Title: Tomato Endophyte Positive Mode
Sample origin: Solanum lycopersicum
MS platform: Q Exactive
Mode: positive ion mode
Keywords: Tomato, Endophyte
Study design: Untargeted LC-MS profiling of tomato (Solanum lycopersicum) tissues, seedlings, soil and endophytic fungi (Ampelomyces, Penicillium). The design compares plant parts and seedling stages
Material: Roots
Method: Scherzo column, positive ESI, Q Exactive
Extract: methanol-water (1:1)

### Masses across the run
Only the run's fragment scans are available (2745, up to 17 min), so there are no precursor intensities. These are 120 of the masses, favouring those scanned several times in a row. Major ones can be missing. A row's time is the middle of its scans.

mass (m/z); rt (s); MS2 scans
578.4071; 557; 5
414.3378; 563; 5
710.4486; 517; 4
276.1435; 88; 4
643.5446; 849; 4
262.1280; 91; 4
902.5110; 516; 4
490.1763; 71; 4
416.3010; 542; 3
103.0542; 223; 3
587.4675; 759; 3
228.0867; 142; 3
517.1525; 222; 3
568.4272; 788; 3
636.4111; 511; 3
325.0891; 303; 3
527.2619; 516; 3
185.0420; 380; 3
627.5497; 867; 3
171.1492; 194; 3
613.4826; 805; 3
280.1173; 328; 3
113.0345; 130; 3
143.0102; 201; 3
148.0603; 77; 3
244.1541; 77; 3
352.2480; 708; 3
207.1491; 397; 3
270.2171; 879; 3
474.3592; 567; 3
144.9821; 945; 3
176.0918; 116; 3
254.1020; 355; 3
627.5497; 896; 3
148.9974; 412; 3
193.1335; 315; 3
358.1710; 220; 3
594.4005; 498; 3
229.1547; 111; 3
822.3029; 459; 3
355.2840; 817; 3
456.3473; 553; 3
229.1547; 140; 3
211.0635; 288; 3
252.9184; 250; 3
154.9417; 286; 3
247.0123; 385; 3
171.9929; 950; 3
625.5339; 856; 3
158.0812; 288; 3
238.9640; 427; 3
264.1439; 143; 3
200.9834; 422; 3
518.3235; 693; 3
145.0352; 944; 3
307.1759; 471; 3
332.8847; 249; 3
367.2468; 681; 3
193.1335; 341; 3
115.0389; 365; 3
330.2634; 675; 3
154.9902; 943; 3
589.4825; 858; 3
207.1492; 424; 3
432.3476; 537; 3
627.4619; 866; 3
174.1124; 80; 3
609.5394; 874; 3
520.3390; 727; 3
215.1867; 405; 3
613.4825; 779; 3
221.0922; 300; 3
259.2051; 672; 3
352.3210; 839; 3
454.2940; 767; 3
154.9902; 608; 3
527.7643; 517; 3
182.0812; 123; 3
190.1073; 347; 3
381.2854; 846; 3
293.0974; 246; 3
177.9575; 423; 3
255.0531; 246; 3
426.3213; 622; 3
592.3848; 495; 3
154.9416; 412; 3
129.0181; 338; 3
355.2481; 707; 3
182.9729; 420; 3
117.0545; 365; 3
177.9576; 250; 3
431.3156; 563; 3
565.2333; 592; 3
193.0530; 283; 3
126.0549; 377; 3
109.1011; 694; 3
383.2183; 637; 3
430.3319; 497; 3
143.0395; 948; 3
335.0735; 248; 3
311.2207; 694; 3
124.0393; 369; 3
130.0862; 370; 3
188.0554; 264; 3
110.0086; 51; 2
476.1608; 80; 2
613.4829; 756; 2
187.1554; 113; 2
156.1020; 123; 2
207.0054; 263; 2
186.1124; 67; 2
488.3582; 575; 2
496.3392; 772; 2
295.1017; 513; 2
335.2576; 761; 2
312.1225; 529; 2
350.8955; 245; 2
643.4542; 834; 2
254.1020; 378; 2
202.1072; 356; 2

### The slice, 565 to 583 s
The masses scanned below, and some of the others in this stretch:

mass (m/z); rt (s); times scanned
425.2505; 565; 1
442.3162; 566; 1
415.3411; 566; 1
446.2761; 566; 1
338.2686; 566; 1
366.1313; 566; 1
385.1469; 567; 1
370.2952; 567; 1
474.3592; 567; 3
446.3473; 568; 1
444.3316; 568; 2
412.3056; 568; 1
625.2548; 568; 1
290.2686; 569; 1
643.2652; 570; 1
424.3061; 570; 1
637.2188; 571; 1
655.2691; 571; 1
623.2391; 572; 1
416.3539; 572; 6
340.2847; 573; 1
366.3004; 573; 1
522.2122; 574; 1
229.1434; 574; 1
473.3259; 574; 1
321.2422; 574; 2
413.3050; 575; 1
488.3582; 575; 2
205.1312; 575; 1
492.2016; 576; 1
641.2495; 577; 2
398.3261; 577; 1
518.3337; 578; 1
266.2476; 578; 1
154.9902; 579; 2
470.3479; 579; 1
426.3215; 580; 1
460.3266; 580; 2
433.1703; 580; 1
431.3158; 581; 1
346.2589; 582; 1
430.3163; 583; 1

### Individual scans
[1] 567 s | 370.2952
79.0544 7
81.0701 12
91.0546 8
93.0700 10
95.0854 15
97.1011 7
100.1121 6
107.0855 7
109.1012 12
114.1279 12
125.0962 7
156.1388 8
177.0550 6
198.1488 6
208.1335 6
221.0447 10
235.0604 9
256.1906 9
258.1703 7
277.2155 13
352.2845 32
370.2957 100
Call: Composition C21H40NO4+; not identified further. Confidence 0.98.
Peak assignments:
- m/z 79.0544 C6H7+
- m/z 81.0701 C6H9+
- m/z 91.0546 C7H7+
- m/z 93.0700 C7H9+
- m/z 95.0854 C7H11+
- m/z 97.1011 C7H13+
- m/z 100.1121 C6H14N+
- m/z 107.0855 C8H11+
- m/z 109.1012 C8H13+
- m/z 114.1279 C7H16N+
- m/z 125.0962 C8H13O+
- m/z 156.1388 C9H18NO+
- m/z 198.1488 C11H20NO2+
- m/z 256.1906 C14H26NO3+
- m/z 258.1703 C13H24NO4+
- m/z 277.2155 C18H29O2+
- m/z 352.2845 C21H38NO3+
- m/z 370.2957 C21H40NO4+ precursor

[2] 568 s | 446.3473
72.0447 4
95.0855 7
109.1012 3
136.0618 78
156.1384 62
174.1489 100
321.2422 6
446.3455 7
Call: Fragments with one fitting formula: 156.1384 C9H18NO+, 136.0618 C5H6N5+, 95.0855 C7H11+. Possible markers: 136.0618 (protonated adenine).

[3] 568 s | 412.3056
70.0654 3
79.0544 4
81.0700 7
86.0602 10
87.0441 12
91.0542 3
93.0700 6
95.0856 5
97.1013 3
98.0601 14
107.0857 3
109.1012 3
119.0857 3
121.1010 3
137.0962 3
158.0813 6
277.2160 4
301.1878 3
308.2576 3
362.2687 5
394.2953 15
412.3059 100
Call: Composition C23H42NO5+; not identified further. Confidence 0.99.
Peak assignments:
- m/z 70.0654 C4H8N+
- m/z 79.0544 C6H7+
- m/z 81.0700 C6H9+
- m/z 86.0602 C4H8NO+
- m/z 87.0441 C4H7O2+
- m/z 91.0542 C7H7+
- m/z 93.0700 C7H9+
- m/z 95.0856 C7H11+
- m/z 97.1013 C7H13+
- m/z 98.0601 C5H8NO+
- m/z 107.0857 C8H11+
- m/z 109.1012 C8H13+
- m/z 119.0857 C9H11+
- m/z 121.1010 C9H13+
- m/z 137.0962 C9H13O+
- m/z 158.0813 C7H12NO3+
- m/z 277.2160 C18H29O2+
- m/z 308.2576 C19H34NO2+
- m/z 362.2687 C22H36NO3+
- m/z 394.2953 C23H40NO4+
- m/z 412.3059 C23H42NO5+ precursor

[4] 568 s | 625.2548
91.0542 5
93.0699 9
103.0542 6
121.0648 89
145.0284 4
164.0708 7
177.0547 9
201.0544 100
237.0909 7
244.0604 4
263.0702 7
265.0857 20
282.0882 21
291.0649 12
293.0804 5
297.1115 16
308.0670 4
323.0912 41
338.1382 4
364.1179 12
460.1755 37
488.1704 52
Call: [M+H]+ of C36H36N2O8; a weak lead is Cannabisin D, COc1cc(C2c3cc(O)c(OC)cc3C=C(C(=O)NCCc3ccc(O)cc3)C2C(=O)NCCc2ccc(O)cc2)ccc1O or something close to it. Confidence 0.52.
Peak assignments:
- m/z 91.0542 C7H7+
- m/z 93.0699 C7H9+
- m/z 103.0542 C8H7+
- m/z 121.0648 C8H9O+
- m/z 145.0284 C9H5O2+
- m/z 164.0708 C9H10NO2+
- m/z 177.0547 C10H9O3+
- m/z 201.0544 C12H9O3+
- m/z 237.0909 C16H13O2+
- m/z 263.0702 C17H11O3+
- m/z 265.0857 C17H13O3+
- m/z 282.0882 C17H14O4+•
- m/z 291.0649 C18H11O4+
- m/z 293.0804 C18H13O4+
- m/z 297.1115 C18H17O4+
- m/z 323.0912 C19H15O5+
- m/z 364.1179 C21H18NO5+
- m/z 460.1755 C27H26NO6+
- m/z 488.1704 C28H26NO7+
Possible structures for C36H36N2O8 [M+H]+ (probability):
- 32% Cannabisin D, COc1cc(C2c3cc(O)c(OC)cc3C=C(C(=O)NCCc3ccc(O)cc3)C2C(=O)NCCc2ccc(O)cc2)ccc1O
- 8% COc1cc(C2c3cc(O)c(OC)cc3C(=CC(=O)NCCc3ccc(O)cc3)C2C(=O)NCCc2ccc(O)cc2)ccc1O
- 6% Grossamide or its isomer, COc1cc(C2Oc3c(OC)cc(C=CC(=O)NCCc4ccc(O)cc4)cc3C2C(=O)NCCc2ccc(O)cc2)ccc1O
- 3% Heliotropamide, COc1cc(C=C2C(=O)N(CCc3ccc(O)cc3)C(c3ccc(O)c(OC)c3)C2C(=O)NCCc2ccc(O)cc2)ccc1O
- 3% COc1cc(C=C(C(=O)NCCc2ccc(O)cc2)C(=Cc2ccc(O)c(OC)c2)C(=O)NCCc2ccc(O)cc2)ccc1O
- 48% none of these

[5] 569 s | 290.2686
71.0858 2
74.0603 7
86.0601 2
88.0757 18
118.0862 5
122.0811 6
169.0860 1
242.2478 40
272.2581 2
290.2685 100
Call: Best ion formula, uncertain: C16H36NO3+. Confidence 0.50.
Peak assignments:
- m/z 71.0858 C5H11+
- m/z 74.0603 C3H8NO+
- m/z 86.0601 C4H8NO+
- m/z 88.0757 C4H10NO+
- m/z 118.0862 C5H12NO2+
- m/z 122.0811 C4H12NO3+
- m/z 242.2478 C15H32NO+
- m/z 272.2581 C16H34NO2+
- m/z 290.2685 C16H36NO3+ precursor

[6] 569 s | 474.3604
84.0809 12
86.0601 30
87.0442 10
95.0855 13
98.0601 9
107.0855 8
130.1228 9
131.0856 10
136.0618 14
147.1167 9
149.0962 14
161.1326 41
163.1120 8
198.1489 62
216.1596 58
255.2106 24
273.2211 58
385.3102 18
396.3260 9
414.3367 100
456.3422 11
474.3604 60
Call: Composition C29H48NO4+; not identified further. Confidence 1.00.
Peak assignments:
- m/z 84.0809 C5H10N+
- m/z 86.0601 C4H8NO+
- m/z 87.0442 C4H7O2+
- m/z 95.0855 C7H11+
- m/z 98.0601 C5H8NO+
- m/z 107.0855 C8H11+
- m/z 130.1228 C7H16NO+
- m/z 131.0856 C10H11+
- m/z 147.1167 C11H15+
- m/z 149.0962 C10H13O+
- m/z 161.1326 C12H17+
- m/z 163.1120 C11H15O+
- m/z 198.1489 C11H20NO2+
- m/z 216.1596 C11H22NO3+
- m/z 255.2106 C19H27+
- m/z 273.2211 C19H29O+
- m/z 385.3102 C26H41O2+
- m/z 396.3260 C27H42NO+
- m/z 414.3367 C27H44NO2+
- m/z 474.3604 C29H48NO4+ precursor

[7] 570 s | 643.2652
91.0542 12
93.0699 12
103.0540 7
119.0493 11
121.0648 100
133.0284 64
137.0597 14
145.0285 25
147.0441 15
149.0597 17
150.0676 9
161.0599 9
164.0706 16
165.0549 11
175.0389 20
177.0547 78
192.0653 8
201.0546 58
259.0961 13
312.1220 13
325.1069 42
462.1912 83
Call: Tentatively Cannabisin E, COc1cc(C(O)C(Oc2ccc(C=CC(=O)NCCc3ccc(O)cc3)cc2OC)C(=O)NCCc2ccc(O)cc2)ccc1O (C36H38N2O9, [M+H]+). Confidence 0.59.
Peak assignments:
- m/z 91.0542 C7H7+
- m/z 93.0699 C7H9+
- m/z 103.0540 C8H7+
- m/z 119.0493 C8H7O+
- m/z 121.0648 C8H9O+
- m/z 133.0284 C8H5O2+
- m/z 137.0597 C8H9O2+
- m/z 145.0285 C9H5O2+
- m/z 147.0441 C9H7O2+
- m/z 149.0597 C9H9O2+
- m/z 161.0599 C10H9O2+
- m/z 164.0706 C9H10NO2+
- m/z 165.0549 C9H9O3+
- m/z 175.0389 C10H7O3+
- m/z 177.0547 C10H9O3+
- m/z 192.0653 C10H10NO3+
- m/z 201.0546 C12H9O3+
- m/z 259.0961 C15H15O4+
- m/z 312.1220 C18H18NO4+
- m/z 325.1069 C19H17O5+
- m/z 462.1912 C27H28NO6+
Possible structures for C36H38N2O9 [M+H]+ (probability):
- 59% Cannabisin E, COc1cc(C(O)C(Oc2ccc(C=CC(=O)NCCc3ccc(O)cc3)cc2OC)C(=O)NCCc2ccc(O)cc2)ccc1O
- 11% COc1cc(C=CC(=O)NCCc2ccc(O)cc2)cc(OC(C(=O)NCCc2ccc(O)cc2)C(O)c2ccc(O)c(OC)c2)c1
- 30% none of these

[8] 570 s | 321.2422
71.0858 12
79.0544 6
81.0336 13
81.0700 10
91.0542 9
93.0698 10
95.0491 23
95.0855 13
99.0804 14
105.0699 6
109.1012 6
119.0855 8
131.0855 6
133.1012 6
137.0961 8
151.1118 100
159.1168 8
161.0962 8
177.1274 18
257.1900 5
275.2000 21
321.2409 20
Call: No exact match. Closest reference: FA 18:3;O ([M+H]+ 295.2268), shifted by +26.0157 (+C2H2). Likely C20H32O3, observed as [M+H]+. The formula is firmer than the structure.
Peak assignments:
- m/z 71.0858 C5H11+
- m/z 79.0544 C6H7+
- m/z 81.0336 C5H5O+
- m/z 81.0700 C6H9+
- m/z 91.0542 C7H7+
- m/z 93.0698 C7H9+
- m/z 95.0491 C6H7O+
- m/z 95.0855 C7H11+
- m/z 99.0804 C6H11O+
- m/z 105.0699 C8H9+
- m/z 109.1012 C8H13+
- m/z 119.0855 C9H11+
- m/z 131.0855 C10H11+
- m/z 133.1012 C10H13+
- m/z 137.0961 C9H13O+
- m/z 151.1118 C10H15O+
- m/z 159.1168 C12H15+
- m/z 161.0962 C11H13O+
- m/z 177.1274 C12H17O+
- m/z 321.2409 C20H33O3+ precursor

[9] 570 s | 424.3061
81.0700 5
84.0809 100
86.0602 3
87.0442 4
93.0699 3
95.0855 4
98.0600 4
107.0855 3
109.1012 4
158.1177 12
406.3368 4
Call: Best ion formula, uncertain: C24H42NO5+. Confidence 0.70.
Peak assignments:
- m/z 81.0700 C6H9+
- m/z 84.0809 C5H10N+
- m/z 158.1177 C8H16NO2+

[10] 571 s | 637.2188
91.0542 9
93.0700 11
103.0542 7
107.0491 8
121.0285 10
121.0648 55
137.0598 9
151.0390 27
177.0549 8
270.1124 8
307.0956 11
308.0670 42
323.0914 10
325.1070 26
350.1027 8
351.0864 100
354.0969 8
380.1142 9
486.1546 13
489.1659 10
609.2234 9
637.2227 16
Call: Best ion formula, uncertain: C36H33N2O9+. Confidence 0.78.
Peak assignments:
- m/z 91.0542 C7H7+
- m/z 93.0700 C7H9+
- m/z 103.0542 C8H7+
- m/z 107.0491 C7H7O+
- m/z 121.0285 C7H5O2+
- m/z 121.0648 C8H9O+
- m/z 137.0598 C8H9O2+
- m/z 151.0390 C8H7O3+
- m/z 177.0549 C10H9O3+
- m/z 270.1124 C16H16NO3+
- m/z 307.0956 C19H15O4+
- m/z 308.0670 C18H12O5+•
- m/z 323.0914 C19H15O5+
- m/z 325.1070 C19H17O5+
- m/z 350.1027 C20H16NO5+
- m/z 351.0864 C20H15O6+
- m/z 354.0969 C19H16NO6+
- m/z 380.1142 C21H18NO6+
- m/z 486.1546 C28H24NO7+
- m/z 489.1659 C27H25N2O7+
- m/z 609.2234 C35H33N2O8+
- m/z 637.2227 C36H33N2O9+ precursor

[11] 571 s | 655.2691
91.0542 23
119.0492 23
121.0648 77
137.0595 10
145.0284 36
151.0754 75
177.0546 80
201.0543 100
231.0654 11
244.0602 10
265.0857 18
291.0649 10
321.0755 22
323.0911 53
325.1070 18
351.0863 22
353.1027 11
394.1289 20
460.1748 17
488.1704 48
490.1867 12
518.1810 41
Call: C37H39N2O9+; most likely C37H38N2O9 as [M+H]+. No structure assigned. Confidence 0.99.
Peak assignments:
- m/z 91.0542 C7H7+
- m/z 119.0492 C8H7O+
- m/z 121.0648 C8H9O+
- m/z 137.0595 C8H9O2+
- m/z 145.0284 C9H5O2+
- m/z 151.0754 C9H11O2+
- m/z 177.0546 C10H9O3+
- m/z 201.0543 C12H9O3+
- m/z 231.0654 C13H11O4+
- m/z 244.0602 C13H10NO4+
- m/z 265.0857 C17H13O3+
- m/z 291.0649 C18H11O4+
- m/z 321.0755 C19H13O5+
- m/z 323.0911 C19H15O5+
- m/z 325.1070 C19H17O5+
- m/z 351.0863 C20H15O6+
- m/z 353.1027 C20H17O6+
- m/z 394.1289 C22H20NO6+
- m/z 460.1748 C27H26NO6+
- m/z 488.1704 C28H26NO7+
- m/z 490.1867 C28H28NO7+
- m/z 518.1810 C29H28NO8+

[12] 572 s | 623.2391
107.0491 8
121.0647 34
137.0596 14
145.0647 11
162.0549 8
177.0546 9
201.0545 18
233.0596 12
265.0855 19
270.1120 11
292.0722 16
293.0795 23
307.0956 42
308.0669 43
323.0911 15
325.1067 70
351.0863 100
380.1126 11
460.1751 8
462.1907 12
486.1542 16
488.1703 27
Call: C36H35N2O8+; most likely C36H34N2O8 as [M+H]+. No structure assigned. Confidence 0.98.
Peak assignments:
- m/z 107.0491 C7H7O+
- m/z 121.0647 C8H9O+
- m/z 137.0596 C8H9O2+
- m/z 145.0647 C10H9O+
- m/z 162.0549 C9H8NO2+
- m/z 177.0546 C10H9O3+
- m/z 201.0545 C12H9O3+
- m/z 233.0596 C16H9O2+
- m/z 265.0855 C17H13O3+
- m/z 270.1120 C16H16NO3+
- m/z 292.0722 C18H12O4+•
- m/z 293.0795 C18H13O4+
- m/z 307.0956 C19H15O4+
- m/z 308.0669 C18H12O5+•
- m/z 323.0911 C19H15O5+
- m/z 325.1067 C19H17O5+
- m/z 351.0863 C20H15O6+
- m/z 380.1126 C21H18NO6+
- m/z 460.1751 C27H26NO6+
- m/z 462.1907 C27H28NO6+
- m/z 486.1542 C28H24NO7+
- m/z 488.1703 C28H26NO7+

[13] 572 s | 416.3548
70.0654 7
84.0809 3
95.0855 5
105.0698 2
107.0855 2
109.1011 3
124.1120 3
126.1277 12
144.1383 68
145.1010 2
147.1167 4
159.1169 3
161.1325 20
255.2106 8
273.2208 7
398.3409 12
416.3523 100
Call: Likely Tomatidine, CC1CCC2(NC1)OC1CC3C4CCC5CC(O)CCC5(C)C4CCC3(C)C1C2C (C27H45NO2, [M+H]+). Confidence 0.79. Class: Steroids and steroid derivatives.
Peak assignments:
- m/z 70.0654 C4H8N+
- m/z 95.0855 C7H11+
- m/z 126.1277 C8H16N+
- m/z 144.1383 C8H18NO+
- m/z 147.1167 C11H15+
- m/z 159.1169 C12H15+
- m/z 161.1325 C12H17+
- m/z 255.2106 C19H27+
- m/z 273.2208 C19H29O+
- m/z 398.3409 C27H44NO+
- m/z 416.3523 C27H46NO2+ precursor
Possible structures for C27H45NO2 [M+H]+ (probability):
- 79% Tomatidine, CC1CCC2(NC1)OC1CC3C4CCC5CC(O)CCC5(C)C4CCC3(C)C1C2C
- 21% none of these

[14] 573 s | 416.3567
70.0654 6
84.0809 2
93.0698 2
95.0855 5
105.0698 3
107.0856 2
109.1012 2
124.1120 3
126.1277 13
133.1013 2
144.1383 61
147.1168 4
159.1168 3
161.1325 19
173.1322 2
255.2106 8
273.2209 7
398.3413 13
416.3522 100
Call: Fragments with one fitting formula: 161.1325 C12H17+, 159.1168 C12H15+, 147.1168 C11H15+, 144.1383 C8H18NO+, 126.1277 C8H16N+, 95.0855 C7H11+, 70.0654 C4H8N+.

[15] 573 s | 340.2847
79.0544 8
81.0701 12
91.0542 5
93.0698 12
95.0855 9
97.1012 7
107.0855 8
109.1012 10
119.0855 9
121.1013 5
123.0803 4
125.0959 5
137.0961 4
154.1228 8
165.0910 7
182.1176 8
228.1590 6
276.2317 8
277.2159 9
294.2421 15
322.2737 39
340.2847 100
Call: Composition C20H38NO3+; not identified further. Confidence 1.00.
Peak assignments:
- m/z 79.0544 C6H7+
- m/z 81.0701 C6H9+
- m/z 91.0542 C7H7+
- m/z 93.0698 C7H9+
- m/z 95.0855 C7H11+
- m/z 97.1012 C7H13+
- m/z 107.0855 C8H11+
- m/z 109.1012 C8H13+
- m/z 119.0855 C9H11+
- m/z 121.1013 C9H13+
- m/z 123.0803 C8H11O+
- m/z 125.0959 C8H13O+
- m/z 137.0961 C9H13O+
- m/z 154.1228 C9H16NO+
- m/z 165.0910 C10H13O2+
- m/z 182.1176 C10H16NO2+
- m/z 228.1590 C12H22NO3+
- m/z 276.2317 C18H30NO+
- m/z 277.2159 C18H29O2+
- m/z 294.2421 C18H32NO2+
- m/z 322.2737 C20H36NO2+
- m/z 340.2847 C20H38NO3+ precursor

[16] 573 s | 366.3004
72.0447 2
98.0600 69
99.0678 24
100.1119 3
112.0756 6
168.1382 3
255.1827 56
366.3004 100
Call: Best ion formula, uncertain: C22H40NO3+. Confidence 0.78.
Peak assignments:
- m/z 98.0600 C5H8NO+
- m/z 112.0756 C6H10NO+
- m/z 366.3004 C22H40NO3+ precursor

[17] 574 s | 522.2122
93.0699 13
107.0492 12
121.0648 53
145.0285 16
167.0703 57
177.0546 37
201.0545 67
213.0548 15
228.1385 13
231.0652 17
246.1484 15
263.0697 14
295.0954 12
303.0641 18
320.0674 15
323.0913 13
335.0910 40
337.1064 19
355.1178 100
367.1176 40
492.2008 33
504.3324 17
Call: C29H32NO8+; most likely C29H31NO8 as [M+H]+. No structure assigned. Confidence 0.95.
Peak assignments:
- m/z 93.0699 C7H9+
- m/z 107.0492 C7H7O+
- m/z 121.0648 C8H9O+
- m/z 145.0285 C9H5O2+
- m/z 167.0703 C9H11O3+
- m/z 177.0546 C10H9O3+
- m/z 201.0545 C12H9O3+
- m/z 213.0548 C13H9O3+
- m/z 228.1385 C15H18NO+
- m/z 231.0652 C13H11O4+
- m/z 246.1484 C15H20NO2+
- m/z 263.0697 C17H11O3+
- m/z 295.0954 C18H15O4+
- m/z 303.0641 C19H11O4+
- m/z 320.0674 C19H12O5+•
- m/z 323.0913 C19H15O5+
- m/z 335.0910 C20H15O5+
- m/z 337.1064 C20H17O5+
- m/z 355.1178 C20H19O6+
- m/z 367.1176 C21H19O6+
- m/z 492.2008 C28H30NO7+
Possible structures for C29H31NO8 [M+H]+ (probability):
- 22% COc1cc(C2Oc3c(OC)cc(C=CC(=O)NCCc4ccc(O)cc4)cc3C2CO)cc(OC)c1O (in silico)
- 78% none of these

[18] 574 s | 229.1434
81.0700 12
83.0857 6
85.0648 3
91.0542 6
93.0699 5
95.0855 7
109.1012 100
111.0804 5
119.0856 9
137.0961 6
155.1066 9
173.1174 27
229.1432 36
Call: C12H21O4+; most likely C12H20O4 as [M+H]+. No structure assigned. Confidence 0.92.
Peak assignments:
- m/z 81.0700 C6H9+
- m/z 83.0857 C6H11+
- m/z 91.0542 C7H7+
- m/z 93.0699 C7H9+
- m/z 95.0855 C7H11+
- m/z 109.1012 C8H13+
- m/z 111.0804 C7H11O+
- m/z 119.0856 C9H11+
- m/z 137.0961 C9H13O+
- m/z 155.1066 C9H15O2+
- m/z 173.1174 C9H17O3+
- m/z 229.1432 C12H21O4+ precursor

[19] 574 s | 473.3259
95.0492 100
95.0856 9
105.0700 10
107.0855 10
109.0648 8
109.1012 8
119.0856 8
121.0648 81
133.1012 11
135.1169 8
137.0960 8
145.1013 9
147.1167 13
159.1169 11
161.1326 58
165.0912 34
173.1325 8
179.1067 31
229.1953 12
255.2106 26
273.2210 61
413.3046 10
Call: C29H45O5+; most likely C29H44O5 as [M+H]+. No structure assigned. Confidence 0.82.
Peak assignments:
- m/z 95.0492 C6H7O+
- m/z 95.0856 C7H11+
- m/z 105.0700 C8H9+
- m/z 107.0855 C8H11+
- m/z 109.0648 C7H9O+
- m/z 109.1012 C8H13+
- m/z 119.0856 C9H11+
- m/z 121.0648 C8H9O+
- m/z 133.1012 C10H13+
- m/z 135.1169 C10H15+
- m/z 137.0960 C9H13O+
- m/z 145.1013 C11H13+
- m/z 147.1167 C11H15+
- m/z 159.1169 C12H15+
- m/z 161.1326 C12H17+
- m/z 165.0912 C10H13O2+
- m/z 173.1325 C13H17+
- m/z 179.1067 C11H15O2+
- m/z 229.1953 C17H25+
- m/z 255.2106 C19H27+
- m/z 273.2210 C19H29O+
- m/z 413.3046 C27H41O3+
Possible structures for C29H44O5 [M+H]+ (probability):
- 6% CC(=O)OC1CCC2(C)C(CCC3C2CCC2(C)C3CC3OC4(OCC(C)CC4=O)C(C)C32)C1
- 3% CC(=O)OC1CCC2(C)C(CCC3C2CCC2(C)C3CC3OC4(CC(C)CO4)C(=O)C(C)C32)C1
- 3% C=C1COC2(OC3CC4C5CCC6CC(O)CCC6(C)C5CCC4(C)C3C2C)C(OC(C)=O)C1 (in silico)
- 88% none of these

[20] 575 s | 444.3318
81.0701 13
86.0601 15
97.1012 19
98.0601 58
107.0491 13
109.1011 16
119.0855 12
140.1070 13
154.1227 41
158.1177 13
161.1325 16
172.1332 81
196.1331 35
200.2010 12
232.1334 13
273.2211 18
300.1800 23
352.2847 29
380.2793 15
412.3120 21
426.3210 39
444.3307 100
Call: Best ion formula, uncertain: C24H46NO6+. Confidence 0.70.
Peak assignments:
- m/z 81.0701 C6H9+
- m/z 86.0601 C4H8NO+
- m/z 97.1012 C7H13+
- m/z 98.0601 C5H8NO+
- m/z 107.0491 C7H7O+
- m/z 109.1011 C8H13+
- m/z 119.0855 C9H11+
- m/z 140.1070 C8H14NO+
- m/z 154.1227 C9H16NO+
- m/z 158.1177 C8H16NO2+
- m/z 161.1325 C12H17+
- m/z 172.1332 C9H18NO2+
- m/z 196.1331 C11H18NO2+
- m/z 200.2010 C12H26NO+
- m/z 232.1334 C14H18NO2+
- m/z 300.1800 C15H26NO5+
- m/z 352.2847 C21H38NO3+
- m/z 380.2793 C22H38NO4+
- m/z 426.3210 C24H44NO5+
- m/z 444.3307 C24H46NO6+ precursor

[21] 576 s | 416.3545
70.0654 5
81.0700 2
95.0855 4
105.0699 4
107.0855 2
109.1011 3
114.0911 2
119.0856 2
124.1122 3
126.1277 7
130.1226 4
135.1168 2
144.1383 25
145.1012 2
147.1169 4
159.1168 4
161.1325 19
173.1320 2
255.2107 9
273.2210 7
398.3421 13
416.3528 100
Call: Likely Tomatidine, CC1CCC2(NC1)OC1CC3C4CCC5CC(O)CCC5(C)C4CCC3(C)C1C2C (C27H45NO2, [M+H]+). Confidence 0.81.
Peak assignments:
- m/z 70.0654 C4H8N+
- m/z 81.0700 C6H9+
- m/z 95.0855 C7H11+
- m/z 105.0699 C8H9+
- m/z 107.0855 C8H11+
- m/z 109.1011 C8H13+
- m/z 114.0911 C6H12NO+
- m/z 119.0856 C9H11+
- m/z 124.1122 C8H14N+
- m/z 126.1277 C8H16N+
- m/z 130.1226 C7H16NO+
- m/z 135.1168 C10H15+
- m/z 144.1383 C8H18NO+
- m/z 145.1012 C11H13+
- m/z 147.1169 C11H15+
- m/z 159.1168 C12H15+
- m/z 161.1325 C12H17+
- m/z 173.1320 C13H17+
- m/z 255.2107 C19H27+
- m/z 273.2210 C19H29O+
- m/z 398.3421 C27H44NO+
- m/z 416.3528 C27H46NO2+ precursor
Possible structures for C27H45NO2 [M+H]+ (probability):
- 81% Tomatidine, CC1CCC2(NC1)OC1CC3C4CCC5CC(O)CCC5(C)C4CCC3(C)C1C2C
- 19% none of these

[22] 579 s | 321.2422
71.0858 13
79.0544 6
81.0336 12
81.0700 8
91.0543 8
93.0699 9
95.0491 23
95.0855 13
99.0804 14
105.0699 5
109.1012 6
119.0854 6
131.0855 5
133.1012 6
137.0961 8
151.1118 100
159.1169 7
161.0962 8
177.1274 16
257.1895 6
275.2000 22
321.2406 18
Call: Composition C20H33O3+; not identified further. Confidence 1.00.
Peak assignments:
- m/z 71.0858 C5H11+
- m/z 79.0544 C6H7+
- m/z 81.0336 C5H5O+
- m/z 81.0700 C6H9+
- m/z 91.0543 C7H7+
- m/z 93.0699 C7H9+
- m/z 95.0491 C6H7O+
- m/z 95.0855 C7H11+
- m/z 99.0804 C6H11O+
- m/z 105.0699 C8H9+
- m/z 109.1012 C8H13+
- m/z 119.0854 C9H11+
- m/z 131.0855 C10H11+
- m/z 133.1012 C10H13+
- m/z 137.0961 C9H13O+
- m/z 151.1118 C10H15O+
- m/z 159.1169 C12H15+
- m/z 161.0962 C11H13O+
- m/z 177.1274 C12H17O+
- m/z 257.1895 C18H25O+
- m/z 275.2000 C18H27O2+
- m/z 321.2406 C20H33O3+ precursor

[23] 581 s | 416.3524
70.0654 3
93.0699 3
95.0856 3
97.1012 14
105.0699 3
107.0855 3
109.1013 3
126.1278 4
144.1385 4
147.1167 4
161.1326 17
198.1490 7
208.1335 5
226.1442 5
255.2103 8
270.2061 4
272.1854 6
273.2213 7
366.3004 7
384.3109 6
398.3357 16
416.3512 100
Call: Likely Tomatidine, CC1CCC2(NC1)OC1CC3C4CCC5CC(O)CCC5(C)C4CCC3(C)C1C2C (C27H45NO2, [M+H]+). Confidence 0.77. Class: Steroids and steroid derivatives.
Peak assignments:
- m/z 70.0654 C4H8N+
- m/z 93.0699 C7H9+
- m/z 95.0856 C7H11+
- m/z 97.1012 C7H13+
- m/z 105.0699 C8H9+
- m/z 107.0855 C8H11+
- m/z 109.1013 C8H13+
- m/z 126.1278 C8H16N+
- m/z 144.1385 C8H18NO+
- m/z 147.1167 C11H15+
- m/z 161.1326 C12H17+
- m/z 198.1490 C11H20NO2+
- m/z 208.1335 C12H18NO2+
- m/z 255.2103 C19H27+
- m/z 273.2213 C19H29O+
- m/z 416.3512 C27H46NO2+ precursor
Possible structures for C27H45NO2 [M+H]+ (probability):
- 77% Tomatidine, CC1CCC2(NC1)OC1CC3C4CCC5CC(O)CCC5(C)C4CCC3(C)C1C2C
- 23% none of these

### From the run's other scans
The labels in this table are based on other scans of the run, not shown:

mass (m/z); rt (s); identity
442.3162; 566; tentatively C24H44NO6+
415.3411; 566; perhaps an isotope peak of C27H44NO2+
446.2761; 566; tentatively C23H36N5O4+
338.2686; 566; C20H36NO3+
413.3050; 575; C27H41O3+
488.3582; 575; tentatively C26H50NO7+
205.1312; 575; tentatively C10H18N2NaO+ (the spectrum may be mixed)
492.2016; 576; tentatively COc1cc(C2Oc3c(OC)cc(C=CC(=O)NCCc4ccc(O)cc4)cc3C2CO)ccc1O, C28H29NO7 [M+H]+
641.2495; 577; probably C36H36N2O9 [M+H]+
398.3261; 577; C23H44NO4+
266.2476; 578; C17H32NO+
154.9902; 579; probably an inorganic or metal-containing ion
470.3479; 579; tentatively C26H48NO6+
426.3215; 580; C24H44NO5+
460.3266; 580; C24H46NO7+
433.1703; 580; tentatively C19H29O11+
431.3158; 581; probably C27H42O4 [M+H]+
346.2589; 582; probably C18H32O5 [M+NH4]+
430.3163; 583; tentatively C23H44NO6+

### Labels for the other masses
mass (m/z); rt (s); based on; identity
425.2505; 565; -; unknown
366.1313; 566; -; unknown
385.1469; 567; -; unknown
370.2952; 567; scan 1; C21H40NO4+
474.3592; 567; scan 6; C29H48NO4+
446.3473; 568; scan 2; unknown
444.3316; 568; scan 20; tentatively C24H46NO6+
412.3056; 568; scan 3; C23H42NO5+
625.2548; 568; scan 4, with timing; tentatively Cannabisin D or an isomer, C36H36N2O8 [M+H]+, though it may just be [M+H-H2O]+ of the molecule that gives 643.2652 (tentatively Cannabisin E)
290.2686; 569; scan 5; tentatively C16H36NO3+
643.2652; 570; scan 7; tentatively Cannabisin E, C36H38N2O9 [M+H]+
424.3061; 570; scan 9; tentatively C24H42NO5+
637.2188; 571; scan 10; tentatively C36H33N2O9+
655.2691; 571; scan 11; probably C37H38N2O9 [M+H]+
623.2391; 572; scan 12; probably C36H34N2O8 [M+H]+
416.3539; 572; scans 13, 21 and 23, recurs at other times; likely Tomatidine, C27H45NO2 [M+H]+ (perhaps background, or a peak's tail)
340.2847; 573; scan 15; C20H38NO3+
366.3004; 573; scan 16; tentatively C22H40NO3+
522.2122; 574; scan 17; probably C29H31NO8 [M+H]+
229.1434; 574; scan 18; probably C12H20O4 [M+H]+
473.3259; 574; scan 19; probably C29H44O5 [M+H]+
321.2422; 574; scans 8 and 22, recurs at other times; probably C20H32O3 [M+H]+ (perhaps background, or a peak's tail)
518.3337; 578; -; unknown